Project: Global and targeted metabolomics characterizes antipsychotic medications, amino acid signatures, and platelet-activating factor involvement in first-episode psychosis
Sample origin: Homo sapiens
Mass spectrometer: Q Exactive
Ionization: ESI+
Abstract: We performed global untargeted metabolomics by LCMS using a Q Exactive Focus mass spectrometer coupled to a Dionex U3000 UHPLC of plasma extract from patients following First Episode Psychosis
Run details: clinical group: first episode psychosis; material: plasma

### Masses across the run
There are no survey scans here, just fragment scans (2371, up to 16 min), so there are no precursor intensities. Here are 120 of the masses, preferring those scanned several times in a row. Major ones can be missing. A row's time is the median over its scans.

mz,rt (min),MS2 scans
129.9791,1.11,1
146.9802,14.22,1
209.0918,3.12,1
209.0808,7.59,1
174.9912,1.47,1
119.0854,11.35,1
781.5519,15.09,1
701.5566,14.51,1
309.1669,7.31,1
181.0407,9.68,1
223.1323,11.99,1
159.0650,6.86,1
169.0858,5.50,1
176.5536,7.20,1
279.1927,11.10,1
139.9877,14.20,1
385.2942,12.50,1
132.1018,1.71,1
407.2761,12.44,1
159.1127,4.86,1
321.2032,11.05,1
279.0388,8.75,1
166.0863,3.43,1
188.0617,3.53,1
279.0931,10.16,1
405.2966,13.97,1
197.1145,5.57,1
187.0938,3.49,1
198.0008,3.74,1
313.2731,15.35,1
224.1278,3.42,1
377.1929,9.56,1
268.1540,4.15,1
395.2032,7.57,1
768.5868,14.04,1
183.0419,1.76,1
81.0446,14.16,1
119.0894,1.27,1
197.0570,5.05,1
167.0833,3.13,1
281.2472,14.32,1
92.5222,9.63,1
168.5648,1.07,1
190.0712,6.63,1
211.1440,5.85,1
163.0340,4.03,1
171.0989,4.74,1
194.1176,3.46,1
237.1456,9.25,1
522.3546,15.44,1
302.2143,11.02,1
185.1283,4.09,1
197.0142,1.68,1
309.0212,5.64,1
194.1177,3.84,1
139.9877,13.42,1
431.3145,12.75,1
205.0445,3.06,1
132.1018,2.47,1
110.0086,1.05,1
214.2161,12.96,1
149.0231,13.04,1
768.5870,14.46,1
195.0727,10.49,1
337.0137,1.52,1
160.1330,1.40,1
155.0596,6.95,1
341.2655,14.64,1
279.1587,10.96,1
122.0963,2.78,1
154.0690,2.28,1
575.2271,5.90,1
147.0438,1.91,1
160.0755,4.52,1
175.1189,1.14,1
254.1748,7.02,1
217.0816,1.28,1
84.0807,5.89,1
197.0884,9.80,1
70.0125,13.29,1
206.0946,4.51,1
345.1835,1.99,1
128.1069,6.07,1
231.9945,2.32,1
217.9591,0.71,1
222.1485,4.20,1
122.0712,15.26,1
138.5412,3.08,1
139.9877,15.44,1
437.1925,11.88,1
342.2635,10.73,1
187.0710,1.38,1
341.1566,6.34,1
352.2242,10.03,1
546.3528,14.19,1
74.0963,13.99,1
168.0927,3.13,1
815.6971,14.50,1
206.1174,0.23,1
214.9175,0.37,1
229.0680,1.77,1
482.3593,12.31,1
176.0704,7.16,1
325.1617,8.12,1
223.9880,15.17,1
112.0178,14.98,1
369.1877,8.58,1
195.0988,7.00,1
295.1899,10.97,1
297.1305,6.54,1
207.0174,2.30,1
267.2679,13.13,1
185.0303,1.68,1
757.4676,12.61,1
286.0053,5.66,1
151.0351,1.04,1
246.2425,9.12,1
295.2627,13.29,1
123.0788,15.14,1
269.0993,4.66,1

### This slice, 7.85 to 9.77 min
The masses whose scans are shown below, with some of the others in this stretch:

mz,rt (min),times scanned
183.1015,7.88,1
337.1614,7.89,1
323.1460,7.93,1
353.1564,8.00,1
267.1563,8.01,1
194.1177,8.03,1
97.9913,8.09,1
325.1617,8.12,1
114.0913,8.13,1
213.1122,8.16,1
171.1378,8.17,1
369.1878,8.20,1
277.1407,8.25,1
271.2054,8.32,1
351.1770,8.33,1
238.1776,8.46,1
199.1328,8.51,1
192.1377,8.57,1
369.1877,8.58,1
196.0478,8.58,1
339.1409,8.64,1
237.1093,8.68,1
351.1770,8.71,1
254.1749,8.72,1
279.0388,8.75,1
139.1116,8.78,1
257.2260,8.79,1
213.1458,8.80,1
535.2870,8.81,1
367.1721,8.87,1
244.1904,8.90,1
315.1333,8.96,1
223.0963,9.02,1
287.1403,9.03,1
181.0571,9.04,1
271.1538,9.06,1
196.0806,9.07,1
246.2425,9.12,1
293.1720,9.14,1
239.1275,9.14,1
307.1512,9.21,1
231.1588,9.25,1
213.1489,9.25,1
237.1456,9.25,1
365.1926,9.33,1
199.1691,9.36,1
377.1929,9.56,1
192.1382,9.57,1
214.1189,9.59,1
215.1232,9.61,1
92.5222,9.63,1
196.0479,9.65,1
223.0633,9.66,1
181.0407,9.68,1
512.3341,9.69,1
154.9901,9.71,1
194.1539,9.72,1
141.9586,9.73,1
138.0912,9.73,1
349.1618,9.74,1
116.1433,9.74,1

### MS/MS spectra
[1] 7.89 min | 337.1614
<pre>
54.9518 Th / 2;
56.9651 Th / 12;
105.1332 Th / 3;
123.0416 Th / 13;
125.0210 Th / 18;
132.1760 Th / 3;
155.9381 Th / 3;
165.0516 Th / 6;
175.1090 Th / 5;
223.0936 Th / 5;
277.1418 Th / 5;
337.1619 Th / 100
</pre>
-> Ion C16H26NaO6+, likely [M+Na]+ of C16H26O6; structure open. Confidence 0.95.
Peaks:
  m/z 123.0416 C5H8NaO2+
  m/z 125.0210 C4H6NaO3+
  m/z 165.0516 C7H10NaO3+ (C9H16O3 lost)
  m/z 175.1090 C10H16NaO+ (C6H10O5 lost)
  m/z 223.0936 C10H16NaO4+ (C6H10O2 lost)
  m/z 277.1418 C14H22NaO4+ (C2H4O2 lost)
  m/z 337.1619 C16H26NaO6+ (precursor)

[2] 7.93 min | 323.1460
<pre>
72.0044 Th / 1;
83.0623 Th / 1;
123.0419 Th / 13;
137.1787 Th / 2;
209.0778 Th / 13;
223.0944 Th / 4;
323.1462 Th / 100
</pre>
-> Ion C15H24NaO6+, likely [M+Na]+ of C15H24O6; structure open. Confidence 0.78.
Peaks:
  m/z 123.0419 C5H8NaO2+
  m/z 209.0778 C9H14NaO4+ (C6H10O2 lost)
  m/z 223.0944 C10H16NaO4+ (C5H8O2 lost)
  m/z 323.1462 C15H24NaO6+ (precursor)

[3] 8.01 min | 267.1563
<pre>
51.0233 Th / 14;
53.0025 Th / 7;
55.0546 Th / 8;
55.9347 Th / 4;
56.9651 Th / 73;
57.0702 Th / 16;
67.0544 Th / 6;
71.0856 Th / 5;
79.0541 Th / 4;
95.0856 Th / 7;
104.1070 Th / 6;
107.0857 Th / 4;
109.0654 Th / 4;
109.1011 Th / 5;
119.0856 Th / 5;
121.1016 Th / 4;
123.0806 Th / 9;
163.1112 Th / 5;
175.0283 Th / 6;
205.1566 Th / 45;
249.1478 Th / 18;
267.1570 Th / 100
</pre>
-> Best ion formula, uncertain: C13H24NaO4+. This spectrum alone may not be enough to confirm it. Confidence 0.61.
Peaks:
  m/z 51.0233 C4H3+
  m/z 53.0025 C3HO+
  m/z 55.0546 C4H7+
  m/z 57.0702 C4H9+
  m/z 67.0544 C5H7+
  m/z 71.0856 C5H11+ (C8H13NaO4 lost)
  m/z 79.0541 C6H7+
  m/z 95.0856 C7H11+ (C6H13NaO4 lost)
  m/z 107.0857 C8H11+
  m/z 109.0654 C7H9O+
  m/z 109.1011 C8H13+ (C5H11NaO4 lost)
  m/z 119.0856 C9H11+
  m/z 121.1016 C9H13+
  m/z 123.0806 C8H11O+
  m/z 163.1112 C11H15O+
  m/z 205.1566 C12H22NaO+ (CH2O3 lost)
  m/z 267.1570 C13H24NaO4+ (precursor)
Candidates for C13H24O4 [M+Na]+, with the chance of each:
  Brassylic acid, O=C(O)CCCCCCCCCCCC(=O)O (0.19)
  CC(C)C(O)C1(C)CCC(C(=O)O)C(C)(C)O1 (0.03)
  not listed (0.78)

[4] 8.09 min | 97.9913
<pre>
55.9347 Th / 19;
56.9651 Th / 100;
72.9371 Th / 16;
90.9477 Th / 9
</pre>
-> Reads as inorganic or metal-containing ion. Confidence 0.80.

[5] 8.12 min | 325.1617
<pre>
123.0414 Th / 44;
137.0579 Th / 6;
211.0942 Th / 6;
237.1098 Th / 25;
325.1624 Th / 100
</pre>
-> Ion C15H26NaO6+, likely [M+Na]+ of C15H26O6; structure open. Confidence 0.73.
Peaks:
  m/z 123.0414 C5H8NaO2+
  m/z 137.0579 C6H10NaO2+ (C9H16O4 lost)
  m/z 211.0942 C9H16NaO4+ (C6H10O2 lost)
  m/z 237.1098 C11H18NaO4+ (C4H8O2 lost)
  m/z 325.1624 C15H26NaO6+ (precursor)
Candidates for C15H26O6 [M+Na]+, with the chance of each:
  Tributyrin (C4:0), CCCC(=O)OCC(COC(=O)CCC)OC(=O)CCC (0.15)
  tributyrylglycerol, CCCC(=O)C(O)(CO)C(O)(C(=O)CCC)C(=O)CCC (0.06)
  not listed (0.79)

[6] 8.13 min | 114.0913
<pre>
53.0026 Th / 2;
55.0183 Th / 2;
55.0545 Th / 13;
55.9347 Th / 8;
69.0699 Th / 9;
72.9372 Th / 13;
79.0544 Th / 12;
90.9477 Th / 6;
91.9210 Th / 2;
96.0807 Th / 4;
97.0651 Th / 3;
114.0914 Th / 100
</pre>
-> Composition C6H12NO+; not identified further. Confidence 1.00.
Peaks:
  m/z 53.0026 C3HO+
  m/z 55.0183 C3H3O+ (C3H9N lost)
  m/z 55.0545 C4H7+ (C2H5NO lost)
  m/z 69.0699 C5H9+ (CH3NO lost)
  m/z 79.0544 C6H7+ (H2O + NH3 lost)
  m/z 96.0807 C6H10N+ (H2O lost)
  m/z 97.0651 C6H9O+ (NH3 lost)
  m/z 114.0914 C6H12NO+ (precursor)

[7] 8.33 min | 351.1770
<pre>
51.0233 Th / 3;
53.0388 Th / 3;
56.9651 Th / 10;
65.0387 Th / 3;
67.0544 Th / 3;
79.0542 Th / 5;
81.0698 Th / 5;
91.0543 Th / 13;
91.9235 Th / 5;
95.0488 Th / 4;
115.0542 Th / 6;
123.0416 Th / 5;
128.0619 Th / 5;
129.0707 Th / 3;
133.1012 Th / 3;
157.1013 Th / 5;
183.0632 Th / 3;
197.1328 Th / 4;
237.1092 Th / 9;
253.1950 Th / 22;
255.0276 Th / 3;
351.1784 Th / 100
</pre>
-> Best ion formula, uncertain: C17H28NaO6+. This ion alone may not settle the call. Confidence 0.50.
Peaks:
  m/z 51.0233 C4H3+
  m/z 53.0388 C4H5+
  m/z 65.0387 C5H5+
  m/z 67.0544 C5H7+
  m/z 79.0542 C6H7+
  m/z 81.0698 C6H9+
  m/z 91.0543 C7H7+
  m/z 95.0488 C6H7O+
  m/z 115.0542 C9H7+
  m/z 123.0416 C5H8NaO2+
  m/z 128.0619 C10H8+•
  m/z 129.0707 C10H9+
  m/z 133.1012 C10H13+
  m/z 157.1013 C12H13+
  m/z 183.0632 C7H12NaO4+ (C10H16O2 lost)
  m/z 197.1328 C15H17+
  m/z 237.1092 C11H18NaO4+ (C6H10O2 lost)
  m/z 351.1784 C17H28NaO6+ (precursor)

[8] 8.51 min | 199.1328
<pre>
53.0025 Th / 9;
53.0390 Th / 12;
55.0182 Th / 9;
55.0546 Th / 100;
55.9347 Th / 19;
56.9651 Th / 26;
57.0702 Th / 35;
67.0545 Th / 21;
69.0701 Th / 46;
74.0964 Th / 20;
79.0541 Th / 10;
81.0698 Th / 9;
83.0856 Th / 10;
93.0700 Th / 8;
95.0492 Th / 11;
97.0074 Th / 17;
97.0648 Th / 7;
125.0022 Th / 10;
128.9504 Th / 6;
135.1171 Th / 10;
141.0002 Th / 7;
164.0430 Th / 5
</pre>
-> Composition C11H19O3+; not identified further. Confidence 0.99.
Peaks:
  m/z 53.0025 C3HO+ (C8H18O2 lost)
  m/z 53.0390 C4H5+ (C7H14O3 lost)
  m/z 55.0182 C3H3O+ (C8H16O2 lost)
  m/z 55.0546 C4H7+ (C7H12O3 lost)
  m/z 57.0702 C4H9+ (C7H10O3 lost)
  m/z 67.0545 C5H7+ (C6H12O3 lost)
  m/z 69.0701 C5H9+ (C6H10O3 lost)
  m/z 79.0541 C6H7+ (C5H12O3 lost)
  m/z 81.0698 C6H9+ (C5H10O3 lost)
  m/z 83.0856 C6H11+ (C5H8O3 lost)
  m/z 93.0700 C7H9+ (C4H10O3 lost)
  m/z 95.0492 C6H7O+ (C5H12O2 lost)
  m/z 97.0648 C6H9O+ (C5H10O2 lost)
  m/z 135.1171 C10H15+ (CH2O2 + H2O lost)

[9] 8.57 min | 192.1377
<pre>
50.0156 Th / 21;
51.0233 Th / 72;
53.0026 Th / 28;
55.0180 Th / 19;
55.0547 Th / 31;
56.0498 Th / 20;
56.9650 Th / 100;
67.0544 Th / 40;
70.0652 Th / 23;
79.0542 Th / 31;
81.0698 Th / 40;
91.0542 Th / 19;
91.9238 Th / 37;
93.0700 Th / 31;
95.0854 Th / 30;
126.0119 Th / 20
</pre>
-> Composition C12H18NO+; not identified further. Confidence 0.93.
Peaks:
  m/z 50.0156 C4H2+•
  m/z 51.0233 C4H3+ (C8H15NO lost)
  m/z 53.0026 C3HO+ (C9H17N lost)
  m/z 55.0180 C3H3O+ (C9H15N lost)
  m/z 55.0547 C4H7+ (C8H11NO lost)
  m/z 56.0498 C3H6N+ (C9H12O lost)
  m/z 67.0544 C5H7+ (C7H11NO lost)
  m/z 70.0652 C4H8N+ (C8H10O lost)
  m/z 79.0542 C6H7+ (C6H11NO lost)
  m/z 81.0698 C6H9+ (C6H9NO lost)
  m/z 91.0542 C7H7+ (C5H11NO lost)
  m/z 93.0700 C7H9+ (C5H9NO lost)
  m/z 95.0854 C7H11+ (C5H7NO lost)

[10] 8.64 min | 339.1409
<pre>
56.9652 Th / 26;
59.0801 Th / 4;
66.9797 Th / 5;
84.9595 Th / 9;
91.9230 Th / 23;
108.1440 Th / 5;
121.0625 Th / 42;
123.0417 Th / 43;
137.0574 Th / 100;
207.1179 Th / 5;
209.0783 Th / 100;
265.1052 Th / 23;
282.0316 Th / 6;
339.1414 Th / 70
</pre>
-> Ion C15H24NaO7+, likely [M+Na]+ of C15H24O7; structure open. Confidence 0.90.
Peaks:
  m/z 66.9797 CNaO2+
  m/z 121.0625 C6H10NaO+
  m/z 123.0417 C5H8NaO2+
  m/z 137.0574 C6H10NaO2+
  m/z 209.0783 C9H14NaO4+ (C6H10O3 lost)
  m/z 265.1052 C12H18NaO5+ (C3H6O2 lost)
  m/z 339.1414 C15H24NaO7+ (precursor)

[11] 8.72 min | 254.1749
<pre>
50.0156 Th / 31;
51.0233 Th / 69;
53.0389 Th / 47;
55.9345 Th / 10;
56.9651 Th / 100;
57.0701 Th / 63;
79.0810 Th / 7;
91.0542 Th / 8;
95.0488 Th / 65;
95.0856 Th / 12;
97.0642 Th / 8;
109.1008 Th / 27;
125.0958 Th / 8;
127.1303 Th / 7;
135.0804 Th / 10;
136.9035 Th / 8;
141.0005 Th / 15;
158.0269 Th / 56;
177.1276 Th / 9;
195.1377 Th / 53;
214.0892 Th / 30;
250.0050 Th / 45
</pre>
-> Fragments with one fitting formula: 135.0804 C9H11O+, 109.1008 C8H13+, 95.0856 C7H11+, 91.0542 C7H7+, 57.0701 C4H9+, 53.0389 C4H5+, 51.0233 C4H3+. Formula: undetermined. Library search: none.

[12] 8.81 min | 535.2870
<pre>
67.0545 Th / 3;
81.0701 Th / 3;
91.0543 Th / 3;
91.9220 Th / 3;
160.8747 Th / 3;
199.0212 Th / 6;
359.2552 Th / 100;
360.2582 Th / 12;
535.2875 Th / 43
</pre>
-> Ion C27H44NaO9+, likely [M+Na]+ of C27H44O9; structure open. Confidence 0.97. Likely class: Steroids and steroid derivatives.
Peaks:
  m/z 199.0212 C6H8NaO6+
  m/z 359.2552 C21H36NaO3+ (C6H8O6 lost)
  m/z 535.2875 C27H44NaO9+ (precursor)
Candidates for C27H44O9 [M+Na]+, with the chance of each:
  Pregnanetriol 3a-O-b-glucuronide, CC(O)C1(O)CCC2C3CCC4CC(OC5OC(C(=O)O)C(O)C(O)C5O)CCC4(C)C3CCC21C (0.09)
  CC(O)C1CCC2C3CC(O)C4CC(OC5OC(C(=O)O)C(O)C(O)C5O)CCC4(C)C3CCC12C (0.04)
  not listed (0.87)

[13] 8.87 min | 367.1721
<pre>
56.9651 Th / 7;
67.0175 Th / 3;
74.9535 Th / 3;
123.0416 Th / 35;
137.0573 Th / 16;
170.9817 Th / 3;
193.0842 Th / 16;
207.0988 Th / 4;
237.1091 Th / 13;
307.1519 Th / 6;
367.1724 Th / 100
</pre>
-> Best ion formula, uncertain: C17H28NaO7+. Confidence 0.70.
Peaks:
  m/z 67.0175 C4H3O+
  m/z 123.0416 C5H8NaO2+
  m/z 137.0573 C6H10NaO2+
  m/z 193.0842 C9H14NaO3+ (C8H14O4 lost)
  m/z 207.0988 C10H16NaO3+ (C7H12O4 lost)
  m/z 237.1091 C11H18NaO4+ (C6H10O3 lost)
  m/z 307.1519 C15H24NaO5+ (C2H4O2 lost)
  m/z 367.1724 C17H28NaO7+ (precursor)

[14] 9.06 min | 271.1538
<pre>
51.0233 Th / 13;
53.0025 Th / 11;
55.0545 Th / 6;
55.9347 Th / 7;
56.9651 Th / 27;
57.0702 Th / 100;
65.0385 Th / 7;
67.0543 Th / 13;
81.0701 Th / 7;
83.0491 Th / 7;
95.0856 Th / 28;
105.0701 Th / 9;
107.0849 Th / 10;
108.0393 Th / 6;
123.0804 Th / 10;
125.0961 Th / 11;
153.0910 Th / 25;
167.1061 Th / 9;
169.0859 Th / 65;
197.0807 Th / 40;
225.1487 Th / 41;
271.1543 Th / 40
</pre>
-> Composition C14H23O5+; not identified further. Confidence 0.93.
Peaks:
  m/z 51.0233 C4H3+
  m/z 53.0025 C3HO+
  m/z 55.0545 C4H7+
  m/z 57.0702 C4H9+
  m/z 65.0385 C5H5+
  m/z 67.0543 C5H7+
  m/z 81.0701 C6H9+ (C8H14O5 lost)
  m/z 83.0491 C5H7O+ (C9H16O4 lost)
  m/z 95.0856 C7H11+ (C7H12O5 lost)
  m/z 105.0701 C8H9+ (C6H14O5 lost)
  m/z 107.0849 C8H11+ (C6H12O5 lost)
  m/z 123.0804 C8H11O+ (C6H12O4 lost)
  m/z 125.0961 C8H13O+ (C6H10O4 lost)
  m/z 153.0910 C9H13O2+ (C5H10O3 lost)
  m/z 167.1061 C10H15O2+ (C4H8O3 lost)
  m/z 169.0859 C9H13O3+ (C5H10O2 lost)
  m/z 197.0807 C10H13O4+ (C4H10O lost)
  m/z 225.1487 C13H21O3+ (CH2O2 lost)
  m/z 271.1543 C14H23O5+ (precursor)

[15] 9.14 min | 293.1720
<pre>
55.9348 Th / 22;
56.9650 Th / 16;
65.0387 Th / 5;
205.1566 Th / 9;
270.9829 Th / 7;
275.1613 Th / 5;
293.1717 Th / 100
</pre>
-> Precursor loses H2O to 275.1613. Fragments with one fitting formula: 65.0387 C5H5+. Formula: undetermined. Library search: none.

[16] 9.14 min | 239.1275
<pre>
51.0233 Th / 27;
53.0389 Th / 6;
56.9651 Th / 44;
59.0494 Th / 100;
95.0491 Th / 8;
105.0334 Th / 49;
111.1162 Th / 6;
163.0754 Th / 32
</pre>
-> Ion C13H19O4+, likely [M+H]+ of C13H18O4; structure open. Confidence 0.94. Likely class: Benzene and substituted derivatives.
Peaks:
  m/z 51.0233 C4H3+ (C9H16O4 lost)
  m/z 53.0389 C4H5+ (C9H14O4 lost)
  m/z 59.0494 C3H7O+ (C10H12O3 lost)
  m/z 95.0491 C6H7O+ (C7H12O3 lost)
  m/z 105.0334 C7H5O+ (C6H14O3 lost)
  m/z 111.1162 C8H15+ (C5H4O4 lost)
  m/z 163.0754 C10H11O2+ (C3H8O2 lost)

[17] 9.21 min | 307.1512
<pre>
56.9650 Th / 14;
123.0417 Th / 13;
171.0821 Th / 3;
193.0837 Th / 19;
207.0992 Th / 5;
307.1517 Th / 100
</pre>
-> Ion C15H24NaO5+, likely [M+Na]+ of C15H24O5; structure open. Confidence 0.95.
Peaks:
  m/z 123.0417 C5H8NaO2+ (C10H16O3 lost)
  m/z 193.0837 C9H14NaO3+ (C6H10O2 lost)
  m/z 207.0992 C10H16NaO3+ (C5H8O2 lost)
  m/z 307.1517 C15H24NaO5+ (precursor)

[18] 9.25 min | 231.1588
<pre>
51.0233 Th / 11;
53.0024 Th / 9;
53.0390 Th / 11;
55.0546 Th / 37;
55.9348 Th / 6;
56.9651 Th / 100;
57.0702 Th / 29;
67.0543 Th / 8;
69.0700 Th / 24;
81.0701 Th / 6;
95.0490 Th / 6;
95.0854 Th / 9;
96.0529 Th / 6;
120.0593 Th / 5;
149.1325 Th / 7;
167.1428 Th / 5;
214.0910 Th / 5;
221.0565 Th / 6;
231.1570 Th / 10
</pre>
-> Ion C12H23O4+, likely [M+H]+ of C12H22O4; structure open. Confidence 0.95.
Peaks:
  m/z 51.0233 C4H3+
  m/z 53.0024 C3HO+
  m/z 53.0390 C4H5+ (C8H18O4 lost)
  m/z 55.0546 C4H7+ (C8H16O4 lost)
  m/z 57.0702 C4H9+ (C8H14O4 lost)
  m/z 67.0543 C5H7+ (C7H16O4 lost)
  m/z 69.0700 C5H9+ (C7H14O4 lost)
  m/z 81.0701 C6H9+ (C6H14O4 lost)
  m/z 95.0490 C6H7O+
  m/z 95.0854 C7H11+ (C5H12O4 lost)
  m/z 149.1325 C11H17+
  m/z 167.1428 C11H19O+ (CH2O2 + H2O lost)
  m/z 231.1570 C12H23O4+ (precursor)

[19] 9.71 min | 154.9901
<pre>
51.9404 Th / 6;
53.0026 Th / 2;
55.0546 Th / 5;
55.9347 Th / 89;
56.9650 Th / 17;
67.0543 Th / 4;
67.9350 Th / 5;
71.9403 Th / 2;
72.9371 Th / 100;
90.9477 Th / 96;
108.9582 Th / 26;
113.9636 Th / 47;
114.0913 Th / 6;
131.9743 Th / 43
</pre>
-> Reads as inorganic or metal-containing ion. Confidence 0.80.

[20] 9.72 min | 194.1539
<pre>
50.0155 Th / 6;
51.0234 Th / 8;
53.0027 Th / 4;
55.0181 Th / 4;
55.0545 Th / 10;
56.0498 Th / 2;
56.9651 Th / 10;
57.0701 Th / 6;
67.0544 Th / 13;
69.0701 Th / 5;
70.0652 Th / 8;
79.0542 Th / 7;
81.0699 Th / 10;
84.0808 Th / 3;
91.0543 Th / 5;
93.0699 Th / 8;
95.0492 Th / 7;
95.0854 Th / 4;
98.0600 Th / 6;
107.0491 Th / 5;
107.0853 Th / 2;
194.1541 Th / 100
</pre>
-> Best ion formula, uncertain: C12H20NO+. Confidence 0.75.
Peaks:
  m/z 50.0155 C4H2+•
  m/z 51.0234 C4H3+ (C8H17NO lost)
  m/z 53.0027 C3HO+ (C9H19N lost)
  m/z 55.0181 C3H3O+ (C9H17N lost)
  m/z 55.0545 C4H7+ (C8H13NO lost)
  m/z 56.0498 C3H6N+ (C9H14O lost)
  m/z 57.0701 C4H9+ (C8H11NO lost)
  m/z 67.0544 C5H7+ (C7H13NO lost)
  m/z 69.0701 C5H9+ (C7H11NO lost)
  m/z 70.0652 C4H8N+ (C8H12O lost)
  m/z 79.0542 C6H7+ (C6H13NO lost)
  m/z 81.0699 C6H9+ (C6H11NO lost)
  m/z 84.0808 C5H10N+ (C7H10O lost)
  m/z 91.0543 C7H7+ (C5H13NO lost)
  m/z 93.0699 C7H9+ (C5H11NO lost)
  m/z 95.0492 C6H7O+ (C6H13N lost)
  m/z 95.0854 C7H11+ (C5H9NO lost)
  m/z 98.0600 C5H8NO+ (C7H12 lost)
  m/z 107.0491 C7H7O+ (C5H13N lost)
  m/z 107.0853 C8H11+ (C4H9NO lost)
  m/z 194.1541 C12H20NO+ (precursor)

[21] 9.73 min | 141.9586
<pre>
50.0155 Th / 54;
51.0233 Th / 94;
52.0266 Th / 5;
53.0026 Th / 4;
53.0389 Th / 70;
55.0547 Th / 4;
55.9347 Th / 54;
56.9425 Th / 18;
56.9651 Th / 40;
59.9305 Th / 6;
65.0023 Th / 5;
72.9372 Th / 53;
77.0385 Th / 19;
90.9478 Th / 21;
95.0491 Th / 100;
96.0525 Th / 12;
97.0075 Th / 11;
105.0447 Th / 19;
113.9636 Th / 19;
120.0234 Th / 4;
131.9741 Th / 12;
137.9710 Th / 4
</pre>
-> Probably not a sample metabolite as such: iron adduct ion, FeC3H4NO2+. Confidence 0.97.

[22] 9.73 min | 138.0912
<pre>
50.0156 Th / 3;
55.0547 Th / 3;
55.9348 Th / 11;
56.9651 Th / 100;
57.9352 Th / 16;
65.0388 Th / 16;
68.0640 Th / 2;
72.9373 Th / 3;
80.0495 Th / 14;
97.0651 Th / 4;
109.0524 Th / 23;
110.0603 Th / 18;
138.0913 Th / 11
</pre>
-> Composition C8H12NO+; not identified further. Some main peaks are unassigned, so the spectrum may be mixed.

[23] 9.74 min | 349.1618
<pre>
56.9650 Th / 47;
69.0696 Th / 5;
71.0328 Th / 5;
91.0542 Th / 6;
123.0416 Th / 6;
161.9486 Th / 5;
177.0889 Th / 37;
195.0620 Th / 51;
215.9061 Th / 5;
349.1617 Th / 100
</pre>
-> Best ion formula, uncertain: C17H26NaO6+. Confidence 0.82.
Peaks:
  m/z 69.0696 C5H9+
  m/z 91.0542 C7H7+
  m/z 123.0416 C5H8NaO2+
  m/z 177.0889 C9H14NaO2+ (C8H12O4 lost)
  m/z 195.0620 C8H12NaO4+ (C9H14O2 lost)
  m/z 349.1617 C17H26NaO6+ (precursor)

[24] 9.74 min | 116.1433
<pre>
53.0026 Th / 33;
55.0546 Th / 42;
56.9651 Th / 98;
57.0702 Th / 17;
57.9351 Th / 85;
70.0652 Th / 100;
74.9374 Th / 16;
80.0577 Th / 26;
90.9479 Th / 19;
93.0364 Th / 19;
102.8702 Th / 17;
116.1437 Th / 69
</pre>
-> Precursor loses C3H9N to 57.0702. Fragments with one fitting formula: 57.0702 C4H9+. Formula: undetermined. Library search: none.

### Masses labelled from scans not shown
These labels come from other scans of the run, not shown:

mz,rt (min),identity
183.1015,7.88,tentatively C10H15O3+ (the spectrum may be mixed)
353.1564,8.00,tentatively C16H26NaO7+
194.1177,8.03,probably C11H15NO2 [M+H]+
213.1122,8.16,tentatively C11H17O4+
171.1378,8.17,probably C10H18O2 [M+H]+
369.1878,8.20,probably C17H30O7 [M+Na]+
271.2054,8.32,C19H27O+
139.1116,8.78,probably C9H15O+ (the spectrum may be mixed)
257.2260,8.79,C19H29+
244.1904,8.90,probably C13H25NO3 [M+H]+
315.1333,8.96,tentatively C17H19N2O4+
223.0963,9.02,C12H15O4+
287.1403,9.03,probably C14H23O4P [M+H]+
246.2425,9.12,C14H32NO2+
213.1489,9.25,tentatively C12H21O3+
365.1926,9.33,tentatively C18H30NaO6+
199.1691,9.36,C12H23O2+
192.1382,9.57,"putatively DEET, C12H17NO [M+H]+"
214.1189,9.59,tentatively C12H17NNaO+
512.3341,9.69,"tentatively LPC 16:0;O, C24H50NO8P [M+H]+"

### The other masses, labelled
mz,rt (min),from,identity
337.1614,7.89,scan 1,probably C16H26O6 [M+Na]+
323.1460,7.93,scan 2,probably C15H24O6 [M+Na]+
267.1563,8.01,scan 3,tentatively C13H24NaO4+
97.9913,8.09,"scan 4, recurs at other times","probably an inorganic or metal-containing ion (perhaps background, or a peak's tail)"
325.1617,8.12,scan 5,probably C15H26O6 [M+Na]+
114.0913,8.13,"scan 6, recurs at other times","C6H12NO+ (perhaps background, or a peak's tail)"
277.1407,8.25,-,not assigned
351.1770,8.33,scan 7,tentatively C17H28NaO6+
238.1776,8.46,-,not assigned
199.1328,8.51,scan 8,C11H19O3+
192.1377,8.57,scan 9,C12H18NO+
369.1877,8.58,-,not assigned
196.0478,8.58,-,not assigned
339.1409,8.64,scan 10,probably C15H24O7 [M+Na]+
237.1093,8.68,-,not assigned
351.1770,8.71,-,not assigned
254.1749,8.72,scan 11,not assigned
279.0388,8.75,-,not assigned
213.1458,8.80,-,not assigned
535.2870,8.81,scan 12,probably C27H44O9 [M+Na]+
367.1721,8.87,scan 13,tentatively C17H28NaO7+
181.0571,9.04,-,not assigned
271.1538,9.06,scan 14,C14H23O5+
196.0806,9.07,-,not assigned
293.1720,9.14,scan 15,not assigned
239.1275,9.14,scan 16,probably C13H18O4 [M+H]+
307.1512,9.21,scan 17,probably C15H24O5 [M+Na]+
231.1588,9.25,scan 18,probably C12H22O4 [M+H]+
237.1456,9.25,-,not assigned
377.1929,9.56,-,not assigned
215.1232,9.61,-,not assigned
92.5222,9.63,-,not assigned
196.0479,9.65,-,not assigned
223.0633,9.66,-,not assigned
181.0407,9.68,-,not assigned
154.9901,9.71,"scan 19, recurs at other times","probably an inorganic or metal-containing ion (perhaps background, or a peak's tail)"
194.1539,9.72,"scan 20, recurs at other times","tentatively C12H20NO+ (perhaps background, or a peak's tail)"
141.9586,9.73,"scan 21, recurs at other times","probably an iron adduct ion (perhaps background, or a peak's tail)"
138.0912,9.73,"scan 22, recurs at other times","probably C8H12NO+ (the spectrum may be mixed) (perhaps background, or a peak's tail)"
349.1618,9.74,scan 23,tentatively C17H26NaO6+
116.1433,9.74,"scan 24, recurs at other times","not assigned (perhaps background, or a peak's tail)"